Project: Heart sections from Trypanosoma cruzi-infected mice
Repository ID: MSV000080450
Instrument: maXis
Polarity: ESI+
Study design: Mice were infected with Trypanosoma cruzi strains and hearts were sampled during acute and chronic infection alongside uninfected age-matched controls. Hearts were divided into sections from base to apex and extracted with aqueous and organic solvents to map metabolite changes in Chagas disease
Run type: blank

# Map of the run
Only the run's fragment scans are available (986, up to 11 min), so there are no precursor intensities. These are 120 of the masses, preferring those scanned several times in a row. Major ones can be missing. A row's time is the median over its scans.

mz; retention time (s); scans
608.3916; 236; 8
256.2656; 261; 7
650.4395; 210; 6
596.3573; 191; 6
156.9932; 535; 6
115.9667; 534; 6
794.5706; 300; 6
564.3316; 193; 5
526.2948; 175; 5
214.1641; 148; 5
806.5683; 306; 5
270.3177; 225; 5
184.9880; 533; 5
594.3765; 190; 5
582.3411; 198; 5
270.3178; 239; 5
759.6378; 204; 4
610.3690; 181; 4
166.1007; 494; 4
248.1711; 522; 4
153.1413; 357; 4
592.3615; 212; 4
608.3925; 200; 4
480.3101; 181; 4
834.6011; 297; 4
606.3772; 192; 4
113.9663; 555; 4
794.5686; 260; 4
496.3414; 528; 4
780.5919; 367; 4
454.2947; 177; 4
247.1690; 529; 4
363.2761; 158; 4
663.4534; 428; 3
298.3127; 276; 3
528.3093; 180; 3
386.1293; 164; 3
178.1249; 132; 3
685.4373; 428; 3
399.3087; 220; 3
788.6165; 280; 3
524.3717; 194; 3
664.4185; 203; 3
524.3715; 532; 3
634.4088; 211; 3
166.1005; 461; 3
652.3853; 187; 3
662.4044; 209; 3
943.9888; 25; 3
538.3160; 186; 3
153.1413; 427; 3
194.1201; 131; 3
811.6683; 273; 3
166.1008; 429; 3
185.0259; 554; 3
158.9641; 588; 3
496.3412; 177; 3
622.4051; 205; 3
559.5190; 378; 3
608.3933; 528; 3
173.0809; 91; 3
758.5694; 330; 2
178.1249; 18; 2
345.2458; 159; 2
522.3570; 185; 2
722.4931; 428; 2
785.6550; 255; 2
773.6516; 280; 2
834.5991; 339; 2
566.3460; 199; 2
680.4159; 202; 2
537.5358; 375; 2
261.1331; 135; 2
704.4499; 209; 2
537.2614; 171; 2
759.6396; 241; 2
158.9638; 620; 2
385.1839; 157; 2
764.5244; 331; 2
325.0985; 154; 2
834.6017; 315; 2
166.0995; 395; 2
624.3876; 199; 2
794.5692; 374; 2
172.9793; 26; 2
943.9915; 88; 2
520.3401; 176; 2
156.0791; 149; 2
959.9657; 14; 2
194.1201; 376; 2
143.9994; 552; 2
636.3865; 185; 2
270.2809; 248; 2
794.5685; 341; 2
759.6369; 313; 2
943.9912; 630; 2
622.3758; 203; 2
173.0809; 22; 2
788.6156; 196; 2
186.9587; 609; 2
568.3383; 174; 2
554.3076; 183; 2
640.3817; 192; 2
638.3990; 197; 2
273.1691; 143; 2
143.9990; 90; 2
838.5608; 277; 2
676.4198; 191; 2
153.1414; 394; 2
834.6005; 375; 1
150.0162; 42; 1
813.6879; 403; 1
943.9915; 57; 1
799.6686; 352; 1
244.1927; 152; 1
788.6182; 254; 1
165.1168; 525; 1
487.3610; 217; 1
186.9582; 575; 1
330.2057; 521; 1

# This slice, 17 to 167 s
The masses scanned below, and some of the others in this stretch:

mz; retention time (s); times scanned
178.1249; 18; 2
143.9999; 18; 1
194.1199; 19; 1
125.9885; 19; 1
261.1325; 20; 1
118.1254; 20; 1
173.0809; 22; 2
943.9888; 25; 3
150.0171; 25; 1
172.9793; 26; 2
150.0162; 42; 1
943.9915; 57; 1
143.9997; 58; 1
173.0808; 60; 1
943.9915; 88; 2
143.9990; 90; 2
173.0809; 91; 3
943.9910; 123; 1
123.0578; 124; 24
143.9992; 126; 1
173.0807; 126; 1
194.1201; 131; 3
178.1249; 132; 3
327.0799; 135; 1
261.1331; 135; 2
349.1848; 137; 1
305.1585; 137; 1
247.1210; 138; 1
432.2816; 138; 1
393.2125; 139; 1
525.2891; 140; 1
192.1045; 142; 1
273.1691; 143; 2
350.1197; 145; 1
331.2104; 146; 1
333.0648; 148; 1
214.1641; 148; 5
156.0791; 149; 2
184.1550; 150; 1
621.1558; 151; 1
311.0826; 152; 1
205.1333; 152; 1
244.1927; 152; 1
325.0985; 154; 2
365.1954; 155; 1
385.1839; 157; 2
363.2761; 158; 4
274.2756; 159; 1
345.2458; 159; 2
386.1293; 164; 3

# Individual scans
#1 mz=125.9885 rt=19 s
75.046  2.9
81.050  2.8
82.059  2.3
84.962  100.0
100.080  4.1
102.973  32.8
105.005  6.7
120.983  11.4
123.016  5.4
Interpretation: Reads as inorganic or metal-containing ion.

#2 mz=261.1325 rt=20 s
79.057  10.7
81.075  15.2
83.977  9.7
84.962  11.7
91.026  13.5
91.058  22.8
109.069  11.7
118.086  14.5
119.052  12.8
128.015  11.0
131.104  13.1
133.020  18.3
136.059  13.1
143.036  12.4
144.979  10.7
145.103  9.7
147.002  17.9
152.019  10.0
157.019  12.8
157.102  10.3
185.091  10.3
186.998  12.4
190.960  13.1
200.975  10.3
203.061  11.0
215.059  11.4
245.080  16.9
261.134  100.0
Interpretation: Fragments with one fitting formula: 157.102 C12H13+, 145.103 C11H13+, 118.086 C5H12NO2+.

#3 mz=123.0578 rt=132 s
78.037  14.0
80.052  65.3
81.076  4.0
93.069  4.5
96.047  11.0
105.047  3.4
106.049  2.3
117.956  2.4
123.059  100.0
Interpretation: Mass differences fit HCN to 96.047, HNCO to 80.052, CH3NO to 78.037.

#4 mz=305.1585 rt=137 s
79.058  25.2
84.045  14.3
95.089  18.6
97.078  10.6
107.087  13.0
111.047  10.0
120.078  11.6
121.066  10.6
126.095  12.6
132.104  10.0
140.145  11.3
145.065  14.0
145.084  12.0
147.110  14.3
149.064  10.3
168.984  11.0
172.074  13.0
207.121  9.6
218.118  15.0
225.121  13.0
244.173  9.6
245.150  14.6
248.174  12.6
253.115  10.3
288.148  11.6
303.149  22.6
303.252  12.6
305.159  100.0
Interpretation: Fragments with one fitting formula: 107.087 C8H11+, 84.045 C4H6NO+. Often a marker: 84.045 (glutamate or glutamine fragment); isomers are possible.

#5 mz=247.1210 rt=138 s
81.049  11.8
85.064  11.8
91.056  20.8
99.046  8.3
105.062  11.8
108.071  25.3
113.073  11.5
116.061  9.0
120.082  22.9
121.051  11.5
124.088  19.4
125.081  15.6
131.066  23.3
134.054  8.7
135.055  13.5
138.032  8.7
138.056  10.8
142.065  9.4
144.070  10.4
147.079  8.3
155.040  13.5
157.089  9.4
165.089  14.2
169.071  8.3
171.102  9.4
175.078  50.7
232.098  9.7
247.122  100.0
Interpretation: Fragments with one fitting formula: 142.065 C10H8N+, 120.082 C8H10N+. Often a marker: 120.082 (phenylalanine immonium); isomers are possible.

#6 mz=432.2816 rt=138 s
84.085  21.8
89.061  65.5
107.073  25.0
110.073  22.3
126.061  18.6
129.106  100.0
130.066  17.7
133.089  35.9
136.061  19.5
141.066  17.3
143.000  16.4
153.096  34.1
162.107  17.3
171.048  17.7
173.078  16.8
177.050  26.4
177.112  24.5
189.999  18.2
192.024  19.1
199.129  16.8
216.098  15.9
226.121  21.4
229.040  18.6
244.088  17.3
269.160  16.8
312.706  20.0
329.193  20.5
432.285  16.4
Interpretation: Tentative composition C18H42NO10+. The call may need more than this one scan. Much of the strong signal is not assigned to this ion.

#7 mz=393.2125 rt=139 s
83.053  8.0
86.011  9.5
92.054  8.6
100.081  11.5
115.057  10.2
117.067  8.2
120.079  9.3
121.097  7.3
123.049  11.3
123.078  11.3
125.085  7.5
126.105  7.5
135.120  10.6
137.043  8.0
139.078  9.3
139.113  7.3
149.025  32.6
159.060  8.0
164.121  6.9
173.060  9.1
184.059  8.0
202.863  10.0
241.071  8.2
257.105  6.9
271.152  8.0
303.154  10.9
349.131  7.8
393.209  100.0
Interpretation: Fragments with one fitting formula: 139.113 C9H15O+.

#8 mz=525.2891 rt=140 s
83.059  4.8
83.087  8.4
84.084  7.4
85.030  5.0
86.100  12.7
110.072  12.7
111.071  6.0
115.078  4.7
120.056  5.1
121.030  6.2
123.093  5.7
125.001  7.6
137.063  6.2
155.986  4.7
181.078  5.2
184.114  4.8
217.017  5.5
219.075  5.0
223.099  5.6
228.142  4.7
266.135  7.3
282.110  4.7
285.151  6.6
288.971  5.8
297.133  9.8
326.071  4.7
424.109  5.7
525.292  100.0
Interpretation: Tentative composition C22H46NaO12+. Another ion of the same compound would help confirm this.

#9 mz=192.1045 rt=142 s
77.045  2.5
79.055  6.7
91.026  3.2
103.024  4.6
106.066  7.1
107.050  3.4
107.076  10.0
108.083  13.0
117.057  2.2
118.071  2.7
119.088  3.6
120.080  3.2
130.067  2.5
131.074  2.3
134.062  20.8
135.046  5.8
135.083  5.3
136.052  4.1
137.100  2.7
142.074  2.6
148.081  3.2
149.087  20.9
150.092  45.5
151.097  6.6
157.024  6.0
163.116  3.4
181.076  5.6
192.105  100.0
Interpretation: Fragments with one fitting formula: 107.050 C7H7O+, 106.066 C7H8N+, 79.055 C6H7+.

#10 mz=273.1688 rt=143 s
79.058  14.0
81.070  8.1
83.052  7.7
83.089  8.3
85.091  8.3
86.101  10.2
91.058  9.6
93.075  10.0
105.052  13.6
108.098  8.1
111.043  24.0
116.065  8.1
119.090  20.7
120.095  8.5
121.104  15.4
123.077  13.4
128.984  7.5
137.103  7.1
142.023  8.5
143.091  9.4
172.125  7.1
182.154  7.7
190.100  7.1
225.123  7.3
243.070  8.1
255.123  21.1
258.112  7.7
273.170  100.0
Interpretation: Fragments with one fitting formula: 81.070 C6H9+.

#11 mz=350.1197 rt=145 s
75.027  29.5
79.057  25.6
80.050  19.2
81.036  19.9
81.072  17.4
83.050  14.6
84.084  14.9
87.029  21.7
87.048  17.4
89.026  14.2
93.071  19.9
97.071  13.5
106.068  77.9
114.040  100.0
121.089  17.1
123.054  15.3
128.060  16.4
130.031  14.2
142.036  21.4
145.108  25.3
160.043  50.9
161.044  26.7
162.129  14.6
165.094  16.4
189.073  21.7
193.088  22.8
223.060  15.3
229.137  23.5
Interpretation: Tentative composition C16H20N3O4S+. This scan alone may not settle the call.

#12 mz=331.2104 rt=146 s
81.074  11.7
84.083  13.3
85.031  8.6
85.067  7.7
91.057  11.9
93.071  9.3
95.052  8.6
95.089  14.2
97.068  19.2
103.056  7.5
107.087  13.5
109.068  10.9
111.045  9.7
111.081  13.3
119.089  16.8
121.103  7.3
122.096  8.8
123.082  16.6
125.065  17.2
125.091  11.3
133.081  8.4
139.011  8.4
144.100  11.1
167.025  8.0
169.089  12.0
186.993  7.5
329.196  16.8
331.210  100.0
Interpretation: Tentative composition C13H27N6O4+. The call may need more than this one scan.

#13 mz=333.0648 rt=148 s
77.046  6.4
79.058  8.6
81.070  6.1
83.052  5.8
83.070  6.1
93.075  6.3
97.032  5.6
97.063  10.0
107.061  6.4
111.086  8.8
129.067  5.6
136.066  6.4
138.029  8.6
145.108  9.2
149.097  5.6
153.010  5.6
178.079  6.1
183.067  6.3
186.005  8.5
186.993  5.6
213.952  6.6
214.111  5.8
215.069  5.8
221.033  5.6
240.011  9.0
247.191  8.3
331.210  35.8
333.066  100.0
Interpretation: Tentative composition C12H14N4NaO4S+. Another ion of the same compound would help confirm this.

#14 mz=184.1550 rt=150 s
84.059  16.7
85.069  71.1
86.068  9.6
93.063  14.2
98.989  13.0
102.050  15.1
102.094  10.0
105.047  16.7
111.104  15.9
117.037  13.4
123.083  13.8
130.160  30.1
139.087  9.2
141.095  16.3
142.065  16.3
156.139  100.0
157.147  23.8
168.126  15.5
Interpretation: Fragments with one fitting formula: 130.160 C8H20N+.

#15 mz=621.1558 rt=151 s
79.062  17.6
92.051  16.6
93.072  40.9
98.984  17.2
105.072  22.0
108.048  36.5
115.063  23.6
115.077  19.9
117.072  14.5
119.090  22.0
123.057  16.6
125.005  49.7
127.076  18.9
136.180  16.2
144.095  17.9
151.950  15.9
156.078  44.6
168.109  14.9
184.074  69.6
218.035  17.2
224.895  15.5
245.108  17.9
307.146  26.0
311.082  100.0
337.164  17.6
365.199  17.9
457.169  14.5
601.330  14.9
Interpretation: Possibly a dimer of the ion at 311.082. Fragments with one fitting formula: 92.051 C6H6N+.

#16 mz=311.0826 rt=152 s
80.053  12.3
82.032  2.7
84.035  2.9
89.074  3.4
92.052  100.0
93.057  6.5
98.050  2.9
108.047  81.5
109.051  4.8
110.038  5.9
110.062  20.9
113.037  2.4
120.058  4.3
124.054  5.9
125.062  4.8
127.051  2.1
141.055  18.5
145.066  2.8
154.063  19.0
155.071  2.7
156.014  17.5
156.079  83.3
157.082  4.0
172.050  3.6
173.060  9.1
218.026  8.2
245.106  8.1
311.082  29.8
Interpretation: [M+H]+, C12H14N4O4S, COc1cc(NS(=O)(=O)c2ccc(N)cc2)nc(OC)n1, Sulfadimethoxine [level 2]. Class: Benzenoids / Benzene and substituted derivatives.
Annotated peaks: 92.052 C3H10NS+; 127.051 C5H7N2O2+; 141.055 C7H9O3+; 155.071 C8H11O3+; 172.050 C9H6N3O+; 245.106 C12H13N4O2+ (H2O2S lost); 311.082 precursor

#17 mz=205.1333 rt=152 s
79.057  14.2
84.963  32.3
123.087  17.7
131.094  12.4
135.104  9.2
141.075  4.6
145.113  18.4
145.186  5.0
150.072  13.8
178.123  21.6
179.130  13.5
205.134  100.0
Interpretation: Tentative composition C12H17N2O+. This scan alone may not settle the call.

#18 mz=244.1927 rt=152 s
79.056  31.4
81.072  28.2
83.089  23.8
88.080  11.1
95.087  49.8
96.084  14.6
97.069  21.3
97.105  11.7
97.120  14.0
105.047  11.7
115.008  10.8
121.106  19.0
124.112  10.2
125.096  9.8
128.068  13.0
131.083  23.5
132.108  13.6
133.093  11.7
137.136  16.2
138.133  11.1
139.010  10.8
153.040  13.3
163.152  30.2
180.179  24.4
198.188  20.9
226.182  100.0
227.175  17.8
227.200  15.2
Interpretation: The ion is C13H26NO3+. This scan alone may not settle the call. Much of the strong signal is not assigned to this ion.

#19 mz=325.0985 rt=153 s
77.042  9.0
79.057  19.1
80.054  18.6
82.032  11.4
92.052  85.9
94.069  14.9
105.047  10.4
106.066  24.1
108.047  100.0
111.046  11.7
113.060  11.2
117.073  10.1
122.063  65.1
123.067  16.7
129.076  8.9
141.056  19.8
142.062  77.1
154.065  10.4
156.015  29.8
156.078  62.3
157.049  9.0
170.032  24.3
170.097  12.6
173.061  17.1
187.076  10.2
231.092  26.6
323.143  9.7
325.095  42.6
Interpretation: C13H17N4O4S+; most likely C13H16N4O4S as [M+H]+. No structure assigned. Class: Benzene and substituted derivatives.
Annotated peaks: 77.042 C3H9S+; 92.052 C3H10NS+; 106.066 C7H8N+; 113.060 C6H9O2+; 117.073 C6H13S+; 122.063 C4H12NOS+; 141.056 C7H9O3+; 142.062 C5H8N3O2+; 156.078 C6H10N3O2+; 157.049 C7H9O4+; 170.097 C12H12N+; 173.061 C11H9O2+; 325.095 precursor

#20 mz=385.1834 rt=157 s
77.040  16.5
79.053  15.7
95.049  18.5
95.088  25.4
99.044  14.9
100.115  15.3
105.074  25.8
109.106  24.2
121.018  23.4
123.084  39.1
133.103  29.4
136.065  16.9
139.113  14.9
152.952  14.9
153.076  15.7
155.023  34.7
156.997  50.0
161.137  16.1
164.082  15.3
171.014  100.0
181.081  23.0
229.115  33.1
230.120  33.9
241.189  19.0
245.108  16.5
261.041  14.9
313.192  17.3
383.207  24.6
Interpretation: Tentative composition C17H30NaO8+. Another ion of the same compound would help confirm this. Much of the strong signal is not assigned to this ion.

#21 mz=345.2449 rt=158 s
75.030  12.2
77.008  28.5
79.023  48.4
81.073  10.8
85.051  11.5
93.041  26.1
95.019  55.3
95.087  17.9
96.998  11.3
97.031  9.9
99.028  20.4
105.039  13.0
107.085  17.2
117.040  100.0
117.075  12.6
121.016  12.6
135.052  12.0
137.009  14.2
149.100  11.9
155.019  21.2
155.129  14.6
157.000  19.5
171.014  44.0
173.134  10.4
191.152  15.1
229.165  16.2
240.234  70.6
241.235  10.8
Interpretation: Tentative composition C22H33O3+. This scan alone may not settle the call. Much of the strong signal is not assigned to this ion.

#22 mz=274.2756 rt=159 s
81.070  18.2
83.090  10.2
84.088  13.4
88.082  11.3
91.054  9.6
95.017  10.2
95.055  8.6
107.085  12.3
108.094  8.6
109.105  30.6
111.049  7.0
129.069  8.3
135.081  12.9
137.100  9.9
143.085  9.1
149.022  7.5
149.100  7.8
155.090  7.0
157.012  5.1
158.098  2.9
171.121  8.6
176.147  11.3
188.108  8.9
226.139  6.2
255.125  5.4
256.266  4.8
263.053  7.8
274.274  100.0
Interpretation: Tentative composition C16H36NO2+. This scan alone may not settle the call.

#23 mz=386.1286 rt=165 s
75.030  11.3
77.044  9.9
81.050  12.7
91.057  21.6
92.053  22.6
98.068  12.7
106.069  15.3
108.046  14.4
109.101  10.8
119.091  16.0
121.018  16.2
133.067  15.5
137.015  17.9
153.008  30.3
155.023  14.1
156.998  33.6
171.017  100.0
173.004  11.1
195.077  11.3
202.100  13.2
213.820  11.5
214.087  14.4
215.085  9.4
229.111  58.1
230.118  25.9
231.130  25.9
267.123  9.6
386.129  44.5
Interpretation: C18H20N5O3S+; most likely C18H19N5O3S as [M+H]+. No structure assigned. This scan alone may not settle the call.
Annotated peaks: 91.057 C4H11S+; 92.053 C3H10NS+; 106.069 C4H12NS+; 109.101 C8H13+; 195.077 C9H11N2O3+; 214.087 C13H12NO2+; 230.118 C14H16NO2+; 267.123 C15H15N4O+; 386.129 precursor

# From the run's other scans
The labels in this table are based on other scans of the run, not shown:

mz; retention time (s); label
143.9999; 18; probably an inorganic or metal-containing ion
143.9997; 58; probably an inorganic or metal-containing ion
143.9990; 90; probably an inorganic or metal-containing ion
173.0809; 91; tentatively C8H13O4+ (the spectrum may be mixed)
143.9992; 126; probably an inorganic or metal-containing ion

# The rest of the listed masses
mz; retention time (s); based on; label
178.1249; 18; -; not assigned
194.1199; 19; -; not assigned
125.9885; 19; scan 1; probably an inorganic or metal-containing ion
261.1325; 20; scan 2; not assigned
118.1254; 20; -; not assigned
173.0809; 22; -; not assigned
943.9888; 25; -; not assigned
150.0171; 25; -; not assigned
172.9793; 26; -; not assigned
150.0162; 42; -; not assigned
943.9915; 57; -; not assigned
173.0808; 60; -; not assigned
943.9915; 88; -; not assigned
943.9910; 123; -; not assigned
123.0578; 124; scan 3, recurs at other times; not assigned (perhaps background, or a peak's tail)
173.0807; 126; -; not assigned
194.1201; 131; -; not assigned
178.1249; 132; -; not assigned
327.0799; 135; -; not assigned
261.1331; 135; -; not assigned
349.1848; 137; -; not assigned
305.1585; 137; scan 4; not assigned
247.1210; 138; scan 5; not assigned
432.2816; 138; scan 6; tentatively C18H42NO10+ (the spectrum may be mixed)
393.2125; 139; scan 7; not assigned
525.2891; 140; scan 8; tentatively C22H46NaO12+
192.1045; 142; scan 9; not assigned
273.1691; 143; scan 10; not assigned
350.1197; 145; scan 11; tentatively C16H20N3O4S+
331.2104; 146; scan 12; tentatively C13H27N6O4+
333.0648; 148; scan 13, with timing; probably [M+Na]+ of the molecule that gives 311.0826 (putatively Sulfadimethoxine), often an added standard
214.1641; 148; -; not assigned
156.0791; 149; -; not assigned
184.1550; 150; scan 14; not assigned
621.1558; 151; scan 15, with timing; probably [2M+H]+ of the molecule that gives 311.0826 (putatively Sulfadimethoxine), often an added standard
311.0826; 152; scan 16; putatively Sulfadimethoxine, C12H14N4O4S [M+H]+, often an added standard
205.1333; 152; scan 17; tentatively C12H17N2O+
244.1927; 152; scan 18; probably C13H26NO3+ (the spectrum may be mixed)
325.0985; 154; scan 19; probably C13H16N4O4S [M+H]+
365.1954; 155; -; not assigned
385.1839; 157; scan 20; tentatively C17H30NaO8+ (the spectrum may be mixed)
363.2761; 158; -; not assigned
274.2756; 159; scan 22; tentatively C16H36NO2+
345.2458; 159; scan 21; tentatively C22H33O3+ (the spectrum may be mixed)
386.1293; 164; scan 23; probably C18H19N5O3S [M+H]+

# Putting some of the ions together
- At 152 s, 3 masses probably come from one molecule, putatively Sulfadimethoxine (C12H14N4O4S), often an added standard: 311.0826 [M+H]+, 333.0648 [M+Na]+ and 621.1558 [2M+H]+.